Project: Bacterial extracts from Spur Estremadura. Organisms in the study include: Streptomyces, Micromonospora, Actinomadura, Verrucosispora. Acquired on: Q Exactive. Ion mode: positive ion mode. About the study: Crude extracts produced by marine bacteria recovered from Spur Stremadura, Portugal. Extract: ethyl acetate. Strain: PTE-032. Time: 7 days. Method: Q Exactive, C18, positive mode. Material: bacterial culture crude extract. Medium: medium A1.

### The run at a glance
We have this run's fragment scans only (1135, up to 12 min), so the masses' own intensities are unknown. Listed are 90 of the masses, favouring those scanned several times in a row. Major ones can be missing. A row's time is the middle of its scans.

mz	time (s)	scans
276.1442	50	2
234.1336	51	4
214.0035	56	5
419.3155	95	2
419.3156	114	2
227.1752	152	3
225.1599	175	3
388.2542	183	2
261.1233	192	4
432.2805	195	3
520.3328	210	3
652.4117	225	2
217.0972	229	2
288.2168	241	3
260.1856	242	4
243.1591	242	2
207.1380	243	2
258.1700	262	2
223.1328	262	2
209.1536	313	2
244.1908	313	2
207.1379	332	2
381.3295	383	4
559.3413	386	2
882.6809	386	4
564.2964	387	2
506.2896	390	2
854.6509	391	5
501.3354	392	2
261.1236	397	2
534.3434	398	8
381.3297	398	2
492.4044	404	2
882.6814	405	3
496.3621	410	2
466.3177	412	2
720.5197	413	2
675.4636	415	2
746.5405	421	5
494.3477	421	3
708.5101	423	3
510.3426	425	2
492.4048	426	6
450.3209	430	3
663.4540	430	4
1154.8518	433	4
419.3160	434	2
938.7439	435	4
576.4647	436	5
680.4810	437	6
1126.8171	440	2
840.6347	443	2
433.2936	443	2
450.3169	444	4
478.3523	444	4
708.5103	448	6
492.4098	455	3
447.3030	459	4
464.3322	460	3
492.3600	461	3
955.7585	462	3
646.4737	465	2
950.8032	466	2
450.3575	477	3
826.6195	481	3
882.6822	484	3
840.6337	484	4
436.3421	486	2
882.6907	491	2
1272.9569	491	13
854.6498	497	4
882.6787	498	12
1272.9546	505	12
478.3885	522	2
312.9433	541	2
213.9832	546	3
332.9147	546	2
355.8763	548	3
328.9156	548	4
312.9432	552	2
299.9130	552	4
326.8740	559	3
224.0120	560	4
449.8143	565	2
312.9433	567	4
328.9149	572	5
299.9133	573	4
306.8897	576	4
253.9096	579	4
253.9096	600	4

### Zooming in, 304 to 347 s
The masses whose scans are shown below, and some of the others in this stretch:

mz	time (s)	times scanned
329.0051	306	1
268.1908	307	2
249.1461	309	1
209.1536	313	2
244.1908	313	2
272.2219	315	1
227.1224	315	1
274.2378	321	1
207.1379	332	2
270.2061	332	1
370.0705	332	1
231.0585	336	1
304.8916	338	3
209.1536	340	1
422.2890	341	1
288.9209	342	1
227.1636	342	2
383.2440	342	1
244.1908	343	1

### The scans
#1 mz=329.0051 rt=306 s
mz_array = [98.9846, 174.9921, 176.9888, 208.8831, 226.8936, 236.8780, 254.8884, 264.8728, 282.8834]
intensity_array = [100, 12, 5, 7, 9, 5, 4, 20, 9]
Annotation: Reads as inorganic or metal-containing ion. Estimated probability 0.80.

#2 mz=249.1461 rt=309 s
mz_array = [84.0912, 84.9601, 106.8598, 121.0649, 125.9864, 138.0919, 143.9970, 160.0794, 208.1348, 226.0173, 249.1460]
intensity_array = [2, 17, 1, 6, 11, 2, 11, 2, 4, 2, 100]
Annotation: The ion is C13H22NaO3+. Another ion of the same compound would help confirm this.

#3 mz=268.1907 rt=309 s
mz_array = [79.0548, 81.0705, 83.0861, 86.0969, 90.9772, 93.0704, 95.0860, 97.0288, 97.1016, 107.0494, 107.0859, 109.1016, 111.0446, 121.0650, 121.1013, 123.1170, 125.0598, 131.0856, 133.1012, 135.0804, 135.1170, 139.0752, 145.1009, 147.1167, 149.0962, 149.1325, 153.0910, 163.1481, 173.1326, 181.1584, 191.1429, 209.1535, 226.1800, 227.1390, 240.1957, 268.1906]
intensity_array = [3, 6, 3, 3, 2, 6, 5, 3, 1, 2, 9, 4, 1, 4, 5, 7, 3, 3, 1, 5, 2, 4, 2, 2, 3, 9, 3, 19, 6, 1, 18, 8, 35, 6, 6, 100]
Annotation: The ion is C15H26NO3+. Estimated probability 0.95.
Peak formulas, by exact mass:
79.0548 C6H7+
81.0705 C6H9+
83.0861 C6H11+
86.0969 C5H12N+
93.0704 C7H9+
95.0860 C7H11+
97.0288 C5H5O2+
97.1016 C7H13+
107.0494 C7H7O+
107.0859 C8H11+
109.1016 C8H13+
121.0650 C8H9O+
121.1013 C9H13+
123.1170 C9H15+
125.0598 C7H9O2+
131.0856 C10H11+
135.0804 C9H11O+
135.1170 C10H15+
139.0752 C8H11O2+
145.1009 C11H13+
147.1167 C11H15+
149.0962 C10H13O+
149.1325 C11H17+
153.0910 C9H13O2+
163.1481 C12H19+
173.1326 C13H17+
191.1429 C13H19O+ loss of C2H7NO2
209.1535 C13H21O2+ loss of C2H5NO
226.1800 C13H24NO2+ loss of C2H2O
240.1957 C14H26NO2+ loss of CO
268.1906 C15H26NO3+ (precursor)

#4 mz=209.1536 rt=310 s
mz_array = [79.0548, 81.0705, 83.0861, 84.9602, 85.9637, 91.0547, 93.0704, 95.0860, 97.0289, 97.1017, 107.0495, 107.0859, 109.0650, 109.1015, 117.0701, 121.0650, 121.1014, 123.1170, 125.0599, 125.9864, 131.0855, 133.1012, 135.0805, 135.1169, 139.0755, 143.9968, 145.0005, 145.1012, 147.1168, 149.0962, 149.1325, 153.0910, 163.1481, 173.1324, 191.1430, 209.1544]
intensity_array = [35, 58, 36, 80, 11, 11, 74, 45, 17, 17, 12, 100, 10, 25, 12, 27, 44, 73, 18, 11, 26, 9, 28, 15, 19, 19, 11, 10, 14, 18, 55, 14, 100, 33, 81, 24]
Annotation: The ion is C13H21O2+. Estimated probability 1.00.
Peak formulas, by exact mass:
79.0548 C6H7+
81.0705 C6H9+
83.0861 C6H11+
91.0547 C7H7+
93.0704 C7H9+
95.0860 C7H11+
97.0289 C5H5O2+
97.1017 C7H13+
107.0495 C7H7O+
107.0859 C8H11+
109.0650 C7H9O+
109.1015 C8H13+
121.0650 C8H9O+ loss of C5H12O
121.1014 C9H13+ loss of C4H8O2
123.1170 C9H15+ loss of C4H6O2
125.0599 C7H9O2+ loss of C6H12
131.0855 C10H11+
133.1012 C10H13+ loss of C3H8O2
135.0805 C9H11O+ loss of C4H10O
135.1169 C10H15+ loss of C3H6O2
139.0755 C8H11O2+ loss of C5H10
145.1012 C11H13+
147.1168 C11H15+ loss of C2H6O2
149.0962 C10H13O+ loss of C3H8O
149.1325 C11H17+ loss of C2H4O2
153.0910 C9H13O2+ loss of C4H8
163.1481 C12H19+ loss of CH2O2
173.1324 C13H17+ loss of 2 H2O
191.1430 C13H19O+ loss of H2O
209.1544 C13H21O2+ (precursor)

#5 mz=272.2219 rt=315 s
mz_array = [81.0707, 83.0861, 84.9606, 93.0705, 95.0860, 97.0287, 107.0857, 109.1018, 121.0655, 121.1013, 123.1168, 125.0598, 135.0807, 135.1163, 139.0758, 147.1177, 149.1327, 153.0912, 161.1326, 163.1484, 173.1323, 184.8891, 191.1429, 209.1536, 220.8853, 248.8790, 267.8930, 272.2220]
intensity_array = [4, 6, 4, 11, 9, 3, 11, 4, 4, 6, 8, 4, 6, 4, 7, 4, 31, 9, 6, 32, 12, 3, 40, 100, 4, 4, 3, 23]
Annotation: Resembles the [M+NH4]+ spectrum of 2-(6-hydroxy-6-methyloctyl)-2H-furan-5-one (CCC(C)(O)CCCCCC1C=CC(=O)O1, m/z 244.1907); the precursor differs by +C2H4. That gives C15H26O3 ([M+NH4]+). The scaffold is a hypothesis.
Peak formulas, by exact mass:
81.0707 C6H9+
83.0861 C6H11+
93.0705 C7H9+
95.0860 C7H11+
97.0287 C5H5O2+
107.0857 C8H11+
109.1018 C8H13+
121.0655 C8H9O+
121.1013 C9H13+
123.1168 C9H15+
125.0598 C7H9O2+
135.0807 C9H11O+
135.1163 C10H15+
139.0758 C8H11O2+
147.1177 C11H15+
149.1327 C11H17+
161.1326 C12H17+
163.1484 C12H19+
173.1323 C13H17+
191.1429 C13H19O+
209.1536 C13H21O2+
272.2220 C15H30NO3+ (precursor)

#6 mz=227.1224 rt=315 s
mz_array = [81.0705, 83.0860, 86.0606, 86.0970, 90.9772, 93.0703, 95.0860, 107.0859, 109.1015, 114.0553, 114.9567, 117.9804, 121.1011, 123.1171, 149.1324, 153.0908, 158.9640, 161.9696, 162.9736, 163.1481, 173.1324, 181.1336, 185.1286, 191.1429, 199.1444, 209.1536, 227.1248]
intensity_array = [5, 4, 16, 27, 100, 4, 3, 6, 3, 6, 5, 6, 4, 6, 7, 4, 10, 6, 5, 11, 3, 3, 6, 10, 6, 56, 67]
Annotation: Small ions: 149.1324 C11H17+, 123.1171 C9H15+, 107.0859 C8H11+, 86.0970 C5H12N+, 86.0606 C4H8NO+. Possible markers: 86.0970 (leucine or isoleucine immonium). Formula: undetermined. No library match.

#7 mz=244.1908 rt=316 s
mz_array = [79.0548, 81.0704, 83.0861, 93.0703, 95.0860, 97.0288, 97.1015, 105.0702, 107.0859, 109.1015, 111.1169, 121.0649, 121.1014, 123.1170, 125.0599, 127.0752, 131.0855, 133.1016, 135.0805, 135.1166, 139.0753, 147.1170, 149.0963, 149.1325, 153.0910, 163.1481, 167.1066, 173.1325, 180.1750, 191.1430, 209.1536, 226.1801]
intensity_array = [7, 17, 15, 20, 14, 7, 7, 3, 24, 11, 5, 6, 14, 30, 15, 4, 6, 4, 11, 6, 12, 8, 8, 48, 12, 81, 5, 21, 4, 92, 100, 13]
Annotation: Likely formula C13H22O3 ([M+NH4]+, ion C13H26NO3+). Estimated probability 0.94.
Peak formulas, by exact mass:
79.0548 C6H7+
81.0704 C6H9+
83.0861 C6H11+
93.0703 C7H9+
95.0860 C7H11+
97.0288 C5H5O2+
97.1015 C7H13+
107.0859 C8H11+
109.1015 C8H13+
111.1169 C8H15+
121.0649 C8H9O+
121.1014 C9H13+
123.1170 C9H15+
125.0599 C7H9O2+
131.0855 C10H11+
133.1016 C10H13+
135.1166 C10H15+
147.1170 C11H15+
149.0963 C10H13O+
149.1325 C11H17+
163.1481 C12H19+
167.1066 C10H15O2+
173.1325 C13H17+
180.1750 C12H22N+ loss of CH2O2 + H2O
191.1430 C13H19O+ loss of 2 H2O + NH3
209.1536 C13H21O2+ loss of H2O + NH3
226.1801 C13H24NO2+ loss of H2O

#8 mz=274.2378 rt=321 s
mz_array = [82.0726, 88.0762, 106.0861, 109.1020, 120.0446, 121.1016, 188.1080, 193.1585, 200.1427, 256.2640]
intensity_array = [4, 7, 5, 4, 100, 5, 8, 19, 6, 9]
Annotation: Ion formula probably C15H32NO3+.

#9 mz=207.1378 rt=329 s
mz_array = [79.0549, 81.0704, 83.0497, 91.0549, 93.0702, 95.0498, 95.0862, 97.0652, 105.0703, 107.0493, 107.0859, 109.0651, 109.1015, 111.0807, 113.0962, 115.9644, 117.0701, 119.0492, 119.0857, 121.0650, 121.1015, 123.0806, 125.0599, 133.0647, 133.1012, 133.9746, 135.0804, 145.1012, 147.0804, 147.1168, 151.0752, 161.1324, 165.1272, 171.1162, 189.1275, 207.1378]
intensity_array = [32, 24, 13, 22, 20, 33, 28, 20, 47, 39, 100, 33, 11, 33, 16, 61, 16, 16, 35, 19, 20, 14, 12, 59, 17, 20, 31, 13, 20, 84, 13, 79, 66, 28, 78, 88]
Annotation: The ion is C13H19O2+. Estimated probability 1.00.
Peak formulas, by exact mass:
79.0549 C6H7+
81.0704 C6H9+
83.0497 C5H7O+
91.0549 C7H7+
93.0702 C7H9+
95.0498 C6H7O+
95.0862 C7H11+
97.0652 C6H9O+
105.0703 C8H9+
107.0493 C7H7O+
107.0859 C8H11+
109.0651 C7H9O+ loss of C6H10O
109.1015 C8H13+ loss of C5H6O2
111.0807 C7H11O+ loss of C6H8O
113.0962 C7H13O+ loss of C6H6O
117.0701 C9H9+ loss of C4H10O2
119.0492 C8H7O+ loss of C5H12O
119.0857 C9H11+ loss of C4H8O2
121.0650 C8H9O+ loss of C5H10O
121.1015 C9H13+ loss of C4H6O2
123.0806 C8H11O+ loss of C5H8O
125.0599 C7H9O2+ loss of C6H10
133.0647 C9H9O+ loss of C4H10O
133.1012 C10H13+ loss of C3H6O2
135.0804 C9H11O+ loss of C4H8O
145.1012 C11H13+ loss of C2H6O2
147.0804 C10H11O+ loss of C3H8O
147.1168 C11H15+ loss of C2H4O2
151.0752 C9H11O2+ loss of C4H8
161.1324 C12H17+ loss of CH2O2
165.1272 C11H17O+ loss of C2H2O
189.1275 C13H17O+ loss of H2O
207.1378 C13H19O2+ (precursor)

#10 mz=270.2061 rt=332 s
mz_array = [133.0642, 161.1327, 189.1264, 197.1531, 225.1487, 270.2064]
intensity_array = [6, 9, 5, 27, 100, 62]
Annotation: The ion is C15H28NO3+. Estimated probability 0.99.
Peak formulas, by exact mass:
133.0642 C9H9O+
161.1327 C12H17+
197.1531 C12H21O2+ loss of C3H7NO
225.1487 C13H21O3+ loss of C2H7N
270.2064 C15H28NO3+ (precursor)

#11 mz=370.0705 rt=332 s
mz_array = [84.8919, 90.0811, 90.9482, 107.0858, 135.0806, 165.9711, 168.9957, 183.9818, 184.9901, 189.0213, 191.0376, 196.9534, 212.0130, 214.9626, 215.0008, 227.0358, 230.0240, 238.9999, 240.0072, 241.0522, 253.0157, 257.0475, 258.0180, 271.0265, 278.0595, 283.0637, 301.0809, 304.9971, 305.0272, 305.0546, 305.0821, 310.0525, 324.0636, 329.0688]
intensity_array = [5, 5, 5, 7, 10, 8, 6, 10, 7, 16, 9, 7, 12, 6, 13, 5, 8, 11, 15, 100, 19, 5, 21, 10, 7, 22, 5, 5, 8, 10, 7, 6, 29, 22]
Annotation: Reads as iron adduct ion (FeC15H22O7+). Estimated probability 0.85.

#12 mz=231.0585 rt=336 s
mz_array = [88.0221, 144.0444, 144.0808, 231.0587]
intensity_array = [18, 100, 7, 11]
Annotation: Likely formula C12H10N2OS ([M+H]+, ion C12H11N2OS+). Estimated probability 0.90.
Peak formulas, by exact mass:
88.0221 C3H6NS+
144.0444 C9H6NO+ loss of C3H5NS
144.0808 C10H10N+ loss of C2HNOS
231.0587 C12H11N2OS+ (precursor)

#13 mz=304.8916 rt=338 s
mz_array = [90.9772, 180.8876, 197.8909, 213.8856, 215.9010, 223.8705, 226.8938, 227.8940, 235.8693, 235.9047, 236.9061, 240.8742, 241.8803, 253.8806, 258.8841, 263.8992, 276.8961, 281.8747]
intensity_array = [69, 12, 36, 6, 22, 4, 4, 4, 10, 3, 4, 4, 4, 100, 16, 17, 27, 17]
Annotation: Reads as inorganic or metal-containing ion. Estimated probability 0.80.

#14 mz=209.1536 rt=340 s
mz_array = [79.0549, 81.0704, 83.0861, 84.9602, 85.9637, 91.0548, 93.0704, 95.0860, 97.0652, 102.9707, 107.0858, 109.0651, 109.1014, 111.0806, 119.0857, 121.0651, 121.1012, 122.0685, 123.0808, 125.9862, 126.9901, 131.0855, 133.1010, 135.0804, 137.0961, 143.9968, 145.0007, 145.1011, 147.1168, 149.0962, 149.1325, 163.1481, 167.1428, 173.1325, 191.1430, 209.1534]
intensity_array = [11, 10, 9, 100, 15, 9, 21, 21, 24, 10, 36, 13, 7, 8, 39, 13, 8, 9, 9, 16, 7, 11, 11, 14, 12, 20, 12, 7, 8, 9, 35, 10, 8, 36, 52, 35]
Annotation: The ion is C13H21O2+. Estimated probability 1.00.
Peak formulas, by exact mass:
79.0549 C6H7+
81.0704 C6H9+
83.0861 C6H11+
91.0548 C7H7+
93.0704 C7H9+
95.0860 C7H11+
97.0652 C6H9O+
107.0858 C8H11+
109.0651 C7H9O+
109.1014 C8H13+
111.0806 C7H11O+ loss of C6H10O
119.0857 C9H11+ loss of C4H10O2
121.0651 C8H9O+ loss of C5H12O
121.1012 C9H13+ loss of C4H8O2
123.0808 C8H11O+ loss of C5H10O
131.0855 C10H11+
133.1010 C10H13+ loss of C3H8O2
135.0804 C9H11O+ loss of C4H10O
137.0961 C9H13O+ loss of C4H8O
145.1011 C11H13+
147.1168 C11H15+ loss of C2H6O2
149.0962 C10H13O+ loss of C3H8O
149.1325 C11H17+ loss of C2H4O2
163.1481 C12H19+ loss of CH2O2
167.1428 C11H19O+ loss of C2H2O
173.1325 C13H17+ loss of 2 H2O
191.1430 C13H19O+ loss of H2O
209.1534 C13H21O2+ (precursor)

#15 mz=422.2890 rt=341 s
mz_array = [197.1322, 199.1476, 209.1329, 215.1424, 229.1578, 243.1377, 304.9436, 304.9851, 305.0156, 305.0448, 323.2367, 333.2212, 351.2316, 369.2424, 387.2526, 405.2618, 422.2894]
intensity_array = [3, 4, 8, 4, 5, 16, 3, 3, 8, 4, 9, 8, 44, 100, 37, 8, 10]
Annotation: Tentatively 3a-7,12-diketo-cholanic-acid, CC(CCC(=O)O)C1CCC2C3C(=O)CC4CC(O)CCC4(C)C3CC(=O)C12C or a related isomer (C24H36O5, [M+NH4]+). Estimated probability 0.68. Class: Steroids and steroid derivatives.
Chance of each structure for C24H36O5 [M+NH4]+:
3a-7,12-diketo-cholanic-acid, CC(CCC(=O)O)C1CCC2C3C(=O)CC4CC(O)CCC4(C)C3CC(=O)C12C, p=45%
not listed, p=55%
Peak formulas, by exact mass:
209.1329 C16H17+
215.1424 C15H19O+
323.2367 C23H31O+
333.2212 C24H29O+
351.2316 C24H31O2+
369.2424 C24H33O3+ loss of 2 H2O + NH3
387.2526 C24H35O4+ loss of H2O + NH3
422.2894 C24H40NO5+ (precursor)

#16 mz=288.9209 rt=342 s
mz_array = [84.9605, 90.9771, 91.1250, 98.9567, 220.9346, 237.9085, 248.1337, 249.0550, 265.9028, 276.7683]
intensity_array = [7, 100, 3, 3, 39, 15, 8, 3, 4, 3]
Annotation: Reads as inorganic or metal-containing ion. Estimated probability 0.80.

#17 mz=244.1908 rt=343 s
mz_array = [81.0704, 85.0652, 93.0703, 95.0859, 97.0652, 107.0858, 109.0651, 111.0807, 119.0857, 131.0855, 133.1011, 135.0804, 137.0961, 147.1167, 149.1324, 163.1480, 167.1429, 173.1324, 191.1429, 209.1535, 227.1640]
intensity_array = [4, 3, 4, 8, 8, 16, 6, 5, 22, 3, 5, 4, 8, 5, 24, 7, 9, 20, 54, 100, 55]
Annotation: Likely formula C13H22O3 ([M+NH4]+, ion C13H26NO3+). Estimated probability 0.96.
Peak formulas, by exact mass:
81.0704 C6H9+
93.0703 C7H9+
95.0859 C7H11+
97.0652 C6H9O+
107.0858 C8H11+
109.0651 C7H9O+
111.0807 C7H11O+
119.0857 C9H11+
133.1011 C10H13+
147.1167 C11H15+
149.1324 C11H17+
163.1480 C12H19+
167.1429 C11H19O+ loss of C2H7NO2
173.1324 C13H17+
191.1429 C13H19O+ loss of 2 H2O + NH3
209.1535 C13H21O2+ loss of H2O + NH3
227.1640 C13H23O3+ loss of NH3

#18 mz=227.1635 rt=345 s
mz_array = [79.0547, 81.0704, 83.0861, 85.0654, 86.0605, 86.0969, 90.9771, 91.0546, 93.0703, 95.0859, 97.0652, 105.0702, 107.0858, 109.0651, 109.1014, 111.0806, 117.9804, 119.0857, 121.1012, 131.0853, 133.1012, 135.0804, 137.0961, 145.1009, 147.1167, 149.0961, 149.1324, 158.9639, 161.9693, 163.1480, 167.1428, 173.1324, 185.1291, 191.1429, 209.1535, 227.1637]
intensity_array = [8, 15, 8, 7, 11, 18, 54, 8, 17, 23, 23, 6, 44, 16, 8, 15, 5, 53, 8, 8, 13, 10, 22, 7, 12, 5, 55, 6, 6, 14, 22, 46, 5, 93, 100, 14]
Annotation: Appears at about the same time as scan 17, and together they fit one molecule, C13H22O3, as [M+NH4]+ there and [M+H]+ here. Without that clue: Losses from the precursor: H2O to 209.1535, 2 H2O to 191.1429, 3 H2O to 173.1324, C2H4O2 to 167.1428. Small ions: 163.1480 C12H19+, 149.1324 C11H17+, 121.1012 C9H13+, 109.1014 C8H13+, 107.0858 C8H11+, 95.0859 C7H11+, 93.0703 C7H9+, 83.0861 C6H11+, 81.0704 C6H9+, 79.0547 C6H7+. Formula: undetermined. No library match.

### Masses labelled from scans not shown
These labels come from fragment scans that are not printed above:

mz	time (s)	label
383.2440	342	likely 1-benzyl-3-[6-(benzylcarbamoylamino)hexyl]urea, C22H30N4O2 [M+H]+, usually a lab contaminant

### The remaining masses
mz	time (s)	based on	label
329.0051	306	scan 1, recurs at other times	probably an inorganic or metal-containing ion (perhaps background, or a peak's tail)
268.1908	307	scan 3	C15H26NO3+
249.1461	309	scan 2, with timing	probably [M+Na]+ of the molecule that gives 244.1908 (C13H22O3)
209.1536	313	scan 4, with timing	probably [M+H-H2O]+ of the molecule that gives 244.1908 (C13H22O3)
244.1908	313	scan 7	probably C13H22O3 [M+NH4]+
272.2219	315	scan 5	probably C15H26O3 [M+NH4]+
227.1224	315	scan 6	unassigned
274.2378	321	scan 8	tentatively C15H32NO3+
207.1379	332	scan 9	C13H19O2+
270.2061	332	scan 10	C15H28NO3+
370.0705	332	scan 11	probably an iron adduct ion
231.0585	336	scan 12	probably C12H10N2OS [M+H]+
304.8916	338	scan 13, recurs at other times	probably an inorganic or metal-containing ion (perhaps background, or a peak's tail)
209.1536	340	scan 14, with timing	probably [M+H-H2O]+ of the molecule that gives 244.1908 (C13H22O3)
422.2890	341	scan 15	tentatively 3a-7,12-diketo-cholanic-acid or an isomer, C24H36O5 [M+NH4]+
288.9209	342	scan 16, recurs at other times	probably an inorganic or metal-containing ion (perhaps background, or a peak's tail)
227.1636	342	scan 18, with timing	probably [M+H]+ of the molecule that gives 244.1908 (C13H22O3)
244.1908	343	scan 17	probably C13H22O3 [M+NH4]+

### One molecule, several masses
- At 313 s, 3 masses probably come from one molecule, C13H22O3: 244.1908 [M+NH4]+, 249.1461 [M+Na]+ and 209.1536 [M+H-H2O]+.
- At 343 s, 3 masses probably come from one molecule, C13H22O3: 244.1908 [M+NH4]+, 227.1636 [M+H]+ and 209.1536 [M+H-H2O]+.